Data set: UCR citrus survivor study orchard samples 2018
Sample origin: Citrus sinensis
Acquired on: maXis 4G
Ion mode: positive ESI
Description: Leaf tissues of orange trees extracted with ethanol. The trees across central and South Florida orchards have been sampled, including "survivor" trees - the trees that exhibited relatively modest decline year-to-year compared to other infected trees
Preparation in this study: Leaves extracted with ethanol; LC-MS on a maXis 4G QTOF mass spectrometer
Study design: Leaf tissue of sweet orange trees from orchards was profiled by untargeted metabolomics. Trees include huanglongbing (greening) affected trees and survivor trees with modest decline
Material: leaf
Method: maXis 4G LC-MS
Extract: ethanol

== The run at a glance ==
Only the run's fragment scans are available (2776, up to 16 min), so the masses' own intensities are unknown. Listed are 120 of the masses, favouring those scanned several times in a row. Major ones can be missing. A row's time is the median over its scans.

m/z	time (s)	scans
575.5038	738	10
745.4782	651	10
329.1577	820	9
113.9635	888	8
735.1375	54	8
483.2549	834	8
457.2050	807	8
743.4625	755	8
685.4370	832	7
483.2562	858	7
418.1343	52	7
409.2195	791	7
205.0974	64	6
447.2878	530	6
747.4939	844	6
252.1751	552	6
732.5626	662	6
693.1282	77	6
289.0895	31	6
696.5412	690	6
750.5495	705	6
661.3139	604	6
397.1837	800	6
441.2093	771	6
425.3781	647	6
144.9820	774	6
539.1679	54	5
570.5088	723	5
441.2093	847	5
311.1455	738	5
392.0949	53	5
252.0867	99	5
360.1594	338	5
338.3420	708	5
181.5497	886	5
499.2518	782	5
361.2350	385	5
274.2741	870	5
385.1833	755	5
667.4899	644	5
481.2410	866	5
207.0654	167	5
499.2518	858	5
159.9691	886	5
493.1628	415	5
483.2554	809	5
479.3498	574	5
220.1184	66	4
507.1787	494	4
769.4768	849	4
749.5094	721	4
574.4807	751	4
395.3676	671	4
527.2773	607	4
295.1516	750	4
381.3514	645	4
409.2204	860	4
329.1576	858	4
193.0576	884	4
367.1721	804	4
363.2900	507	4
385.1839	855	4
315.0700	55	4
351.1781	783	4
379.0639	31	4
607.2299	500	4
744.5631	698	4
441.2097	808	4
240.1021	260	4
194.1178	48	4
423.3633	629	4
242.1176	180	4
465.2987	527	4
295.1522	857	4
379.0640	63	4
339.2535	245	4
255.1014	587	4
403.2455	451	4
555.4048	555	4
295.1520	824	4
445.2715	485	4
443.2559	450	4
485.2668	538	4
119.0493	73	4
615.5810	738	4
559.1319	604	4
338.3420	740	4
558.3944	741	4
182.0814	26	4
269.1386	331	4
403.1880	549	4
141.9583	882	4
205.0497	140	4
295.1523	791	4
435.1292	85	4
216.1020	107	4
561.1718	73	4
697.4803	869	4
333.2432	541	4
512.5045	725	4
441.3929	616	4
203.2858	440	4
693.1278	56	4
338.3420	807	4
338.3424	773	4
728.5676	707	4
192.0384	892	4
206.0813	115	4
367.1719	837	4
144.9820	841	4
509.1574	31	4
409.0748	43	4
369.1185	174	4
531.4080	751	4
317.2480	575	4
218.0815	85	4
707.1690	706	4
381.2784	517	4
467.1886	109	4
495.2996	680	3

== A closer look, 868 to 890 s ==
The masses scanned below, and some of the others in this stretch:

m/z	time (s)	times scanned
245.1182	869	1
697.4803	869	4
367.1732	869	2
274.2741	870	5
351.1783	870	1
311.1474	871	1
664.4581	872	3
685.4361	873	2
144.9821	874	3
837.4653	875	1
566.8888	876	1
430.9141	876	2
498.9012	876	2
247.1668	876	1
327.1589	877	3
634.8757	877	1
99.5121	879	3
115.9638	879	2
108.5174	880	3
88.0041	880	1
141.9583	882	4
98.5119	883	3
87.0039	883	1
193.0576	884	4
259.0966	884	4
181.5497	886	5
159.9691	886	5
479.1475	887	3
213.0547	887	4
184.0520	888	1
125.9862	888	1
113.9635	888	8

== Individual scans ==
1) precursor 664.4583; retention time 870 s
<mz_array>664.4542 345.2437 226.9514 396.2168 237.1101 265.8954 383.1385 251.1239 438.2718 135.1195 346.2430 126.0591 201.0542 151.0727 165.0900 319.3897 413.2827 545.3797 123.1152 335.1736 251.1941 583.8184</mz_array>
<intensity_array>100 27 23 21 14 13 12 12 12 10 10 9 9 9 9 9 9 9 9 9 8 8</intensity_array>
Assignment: No confident formula. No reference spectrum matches.

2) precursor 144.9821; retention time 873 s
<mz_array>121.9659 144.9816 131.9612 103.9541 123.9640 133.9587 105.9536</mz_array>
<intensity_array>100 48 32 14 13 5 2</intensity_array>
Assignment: Reads as inorganic or metal-containing ion. Confidence 0.80.

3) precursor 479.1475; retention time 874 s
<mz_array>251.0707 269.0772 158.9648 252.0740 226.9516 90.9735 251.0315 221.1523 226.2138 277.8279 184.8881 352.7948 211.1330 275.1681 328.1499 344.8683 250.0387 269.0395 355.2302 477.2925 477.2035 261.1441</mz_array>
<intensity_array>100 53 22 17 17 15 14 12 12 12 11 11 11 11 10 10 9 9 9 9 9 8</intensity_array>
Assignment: Best ion formula, uncertain: C28H24NaO6+. A better scan would help confirm this. Confidence 0.89.
Fragment ions: 251.0315: C13H8NaO4+; 251.0707: C16H11O3+; 269.0772: C14H14NaO4+

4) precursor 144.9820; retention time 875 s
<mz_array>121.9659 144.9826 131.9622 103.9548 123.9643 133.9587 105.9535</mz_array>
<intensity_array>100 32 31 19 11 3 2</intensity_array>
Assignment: Reads as inorganic or metal-containing ion. Confidence 0.80.

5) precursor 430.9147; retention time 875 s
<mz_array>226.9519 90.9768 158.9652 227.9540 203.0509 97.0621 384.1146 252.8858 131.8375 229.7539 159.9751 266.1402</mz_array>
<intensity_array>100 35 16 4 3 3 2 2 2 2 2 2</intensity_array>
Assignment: Reads as salt cluster ion. Confidence 0.80.

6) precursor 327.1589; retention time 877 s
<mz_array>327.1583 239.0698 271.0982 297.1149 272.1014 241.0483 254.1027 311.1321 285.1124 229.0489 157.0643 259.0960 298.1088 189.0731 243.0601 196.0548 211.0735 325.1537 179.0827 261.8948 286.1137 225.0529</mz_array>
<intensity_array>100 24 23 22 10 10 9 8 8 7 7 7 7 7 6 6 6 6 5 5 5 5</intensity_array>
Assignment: Likely formula C20H22O4 ([M+H]+, ion C20H23O4+).

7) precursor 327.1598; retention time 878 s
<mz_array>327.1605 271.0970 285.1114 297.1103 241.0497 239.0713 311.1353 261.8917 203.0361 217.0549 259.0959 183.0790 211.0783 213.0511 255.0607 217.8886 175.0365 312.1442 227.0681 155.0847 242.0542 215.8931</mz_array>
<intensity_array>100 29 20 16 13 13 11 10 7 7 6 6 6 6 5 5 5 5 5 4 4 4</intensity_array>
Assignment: Composition C20H23O4+; not identified further. A better scan would help confirm this.

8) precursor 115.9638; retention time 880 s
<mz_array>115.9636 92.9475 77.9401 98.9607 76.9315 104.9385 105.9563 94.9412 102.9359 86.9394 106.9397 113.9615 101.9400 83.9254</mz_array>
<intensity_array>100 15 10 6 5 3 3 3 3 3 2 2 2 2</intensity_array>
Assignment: Reads as inorganic or metal-containing ion. Confidence 0.65.

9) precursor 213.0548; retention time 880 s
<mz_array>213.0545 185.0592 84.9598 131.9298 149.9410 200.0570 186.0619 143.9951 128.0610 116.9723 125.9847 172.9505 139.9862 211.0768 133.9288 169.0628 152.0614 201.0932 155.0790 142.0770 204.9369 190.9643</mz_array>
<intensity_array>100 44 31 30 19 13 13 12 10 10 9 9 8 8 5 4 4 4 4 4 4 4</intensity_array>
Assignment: Best ion formula, uncertain: C13H9O3+.

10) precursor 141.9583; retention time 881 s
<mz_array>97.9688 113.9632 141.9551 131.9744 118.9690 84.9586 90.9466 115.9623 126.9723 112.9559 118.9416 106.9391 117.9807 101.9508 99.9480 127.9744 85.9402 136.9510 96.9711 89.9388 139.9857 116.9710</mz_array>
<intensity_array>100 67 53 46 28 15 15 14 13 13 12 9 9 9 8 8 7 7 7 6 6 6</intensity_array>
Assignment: Reads as inorganic or metal-containing ion. Confidence 0.80.

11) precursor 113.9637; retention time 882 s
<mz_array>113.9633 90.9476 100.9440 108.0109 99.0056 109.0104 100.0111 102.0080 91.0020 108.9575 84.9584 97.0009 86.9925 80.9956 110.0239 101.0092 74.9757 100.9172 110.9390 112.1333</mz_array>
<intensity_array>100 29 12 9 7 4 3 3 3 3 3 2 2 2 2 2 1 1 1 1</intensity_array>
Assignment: Reads as inorganic or metal-containing ion. Confidence 0.80.

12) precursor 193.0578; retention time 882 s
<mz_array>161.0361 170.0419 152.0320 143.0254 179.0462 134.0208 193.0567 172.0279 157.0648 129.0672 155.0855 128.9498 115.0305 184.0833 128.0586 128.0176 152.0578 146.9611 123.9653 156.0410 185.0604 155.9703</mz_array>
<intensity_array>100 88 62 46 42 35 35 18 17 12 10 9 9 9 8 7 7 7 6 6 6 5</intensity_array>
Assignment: Probably not a sample metabolite as such: calcium adduct ion, CaC6H17O2S+. Confidence 0.60.

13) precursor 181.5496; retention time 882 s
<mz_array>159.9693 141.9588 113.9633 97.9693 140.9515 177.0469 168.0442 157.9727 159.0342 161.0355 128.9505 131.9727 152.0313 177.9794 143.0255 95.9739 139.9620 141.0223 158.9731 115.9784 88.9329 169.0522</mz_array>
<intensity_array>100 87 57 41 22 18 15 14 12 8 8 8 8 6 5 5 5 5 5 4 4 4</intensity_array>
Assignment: Reads as inorganic or metal-containing ion. Confidence 0.80.

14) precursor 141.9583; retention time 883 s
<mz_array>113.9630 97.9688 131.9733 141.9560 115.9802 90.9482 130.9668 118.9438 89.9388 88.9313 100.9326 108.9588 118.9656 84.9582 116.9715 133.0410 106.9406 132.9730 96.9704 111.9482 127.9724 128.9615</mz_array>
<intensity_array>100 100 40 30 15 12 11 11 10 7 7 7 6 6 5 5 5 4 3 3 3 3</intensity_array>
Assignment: Reads as inorganic or metal-containing ion. Confidence 0.80.

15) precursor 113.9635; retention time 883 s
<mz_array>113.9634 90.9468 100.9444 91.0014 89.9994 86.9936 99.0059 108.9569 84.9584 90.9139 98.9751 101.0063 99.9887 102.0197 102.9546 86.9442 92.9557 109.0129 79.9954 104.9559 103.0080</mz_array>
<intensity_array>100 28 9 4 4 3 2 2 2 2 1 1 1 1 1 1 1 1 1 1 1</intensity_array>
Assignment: Reads as inorganic or metal-containing ion. Confidence 0.80.

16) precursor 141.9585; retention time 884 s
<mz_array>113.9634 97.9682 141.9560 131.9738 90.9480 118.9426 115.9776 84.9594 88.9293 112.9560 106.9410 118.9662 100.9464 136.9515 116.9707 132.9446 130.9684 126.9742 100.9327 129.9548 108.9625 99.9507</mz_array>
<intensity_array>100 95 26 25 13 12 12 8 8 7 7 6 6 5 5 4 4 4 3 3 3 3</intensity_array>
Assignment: Reads as inorganic or metal-containing ion. Confidence 0.80.

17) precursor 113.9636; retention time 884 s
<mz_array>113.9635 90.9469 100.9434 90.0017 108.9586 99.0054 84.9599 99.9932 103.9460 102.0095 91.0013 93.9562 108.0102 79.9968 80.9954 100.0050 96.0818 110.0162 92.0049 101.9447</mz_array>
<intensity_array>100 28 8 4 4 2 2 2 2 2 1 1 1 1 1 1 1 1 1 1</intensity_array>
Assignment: Reads as inorganic or metal-containing ion. Confidence 0.80.

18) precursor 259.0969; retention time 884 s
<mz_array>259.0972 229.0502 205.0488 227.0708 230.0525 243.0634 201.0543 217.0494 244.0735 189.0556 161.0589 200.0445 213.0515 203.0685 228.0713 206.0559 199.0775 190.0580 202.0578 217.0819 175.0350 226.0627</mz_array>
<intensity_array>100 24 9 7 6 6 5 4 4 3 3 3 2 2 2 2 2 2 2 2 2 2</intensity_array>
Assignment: Tentatively Xanthoxyletin, COc1c2c(cc3oc(=O)ccc13)OC(C)(C)C=C2 or a related isomer (C15H14O4, [M+H]+). A better scan would help confirm this. Confidence 0.51.
Fragment ions: 161.0589: C10H9O2+; 201.0543: C12H9O3+; 205.0488: C11H9O4+; 217.0494: C12H9O4+; 227.0708: C14H11O3+; 229.0502: C13H9O4+; 244.0735: C14H12O4+•; 259.0972: C15H15O4+ (precursor)
Ranked candidates for C15H14O4 [M+H]+: 0.23 Xanthoxyletin, COc1c2c(cc3oc(=O)ccc13)OC(C)(C)C=C2; 0.05 5-Methoxyseselin, COc1cc2c(c3oc(=O)ccc13)C=CC(C)(C)O2; 0.72 other

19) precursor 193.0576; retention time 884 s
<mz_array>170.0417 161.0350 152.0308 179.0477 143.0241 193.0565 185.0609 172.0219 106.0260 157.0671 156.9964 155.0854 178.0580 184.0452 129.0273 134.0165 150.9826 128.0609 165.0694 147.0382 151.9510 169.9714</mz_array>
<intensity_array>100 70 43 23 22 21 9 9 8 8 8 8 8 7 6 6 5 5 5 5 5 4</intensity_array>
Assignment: Probably not a sample metabolite as such: calcium adduct ion, CaC6H17O2S+. Confidence 0.60.

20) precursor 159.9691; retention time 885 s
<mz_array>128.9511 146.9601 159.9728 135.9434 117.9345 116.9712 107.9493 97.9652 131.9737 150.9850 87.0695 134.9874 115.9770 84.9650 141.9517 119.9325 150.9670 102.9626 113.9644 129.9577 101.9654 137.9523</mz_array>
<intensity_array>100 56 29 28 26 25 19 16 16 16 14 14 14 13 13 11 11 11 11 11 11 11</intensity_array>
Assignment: Reads as inorganic or metal-containing ion. Confidence 0.65.

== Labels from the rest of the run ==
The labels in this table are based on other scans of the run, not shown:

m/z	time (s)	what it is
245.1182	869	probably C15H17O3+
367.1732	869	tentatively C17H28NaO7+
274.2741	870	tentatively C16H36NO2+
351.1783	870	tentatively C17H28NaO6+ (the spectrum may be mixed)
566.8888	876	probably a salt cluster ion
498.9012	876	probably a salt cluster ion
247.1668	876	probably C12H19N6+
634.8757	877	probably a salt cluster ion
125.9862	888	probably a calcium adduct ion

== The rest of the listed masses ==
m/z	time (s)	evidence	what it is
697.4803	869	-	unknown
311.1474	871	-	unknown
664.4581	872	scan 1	unknown
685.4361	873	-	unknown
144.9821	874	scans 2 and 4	probably an inorganic or metal-containing ion
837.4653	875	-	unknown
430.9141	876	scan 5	probably a salt cluster ion
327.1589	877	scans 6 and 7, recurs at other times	probably C20H22O4 [M+H]+ (perhaps background, or a peak's tail)
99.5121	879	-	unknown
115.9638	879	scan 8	probably an inorganic or metal-containing ion
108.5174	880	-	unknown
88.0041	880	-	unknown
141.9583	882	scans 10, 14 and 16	probably an inorganic or metal-containing ion
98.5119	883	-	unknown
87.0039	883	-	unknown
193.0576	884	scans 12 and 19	probably a calcium adduct ion
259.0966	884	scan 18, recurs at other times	tentatively Xanthoxyletin or an isomer, C15H14O4 [M+H]+ (perhaps background, or a peak's tail)
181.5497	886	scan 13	probably an inorganic or metal-containing ion
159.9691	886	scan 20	probably an inorganic or metal-containing ion
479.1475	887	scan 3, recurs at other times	tentatively C28H24NaO6+ (perhaps background, or a peak's tail)
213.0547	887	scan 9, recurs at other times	tentatively C13H9O3+ (perhaps background, or a peak's tail)
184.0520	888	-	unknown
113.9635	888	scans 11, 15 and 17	probably an inorganic or metal-containing ion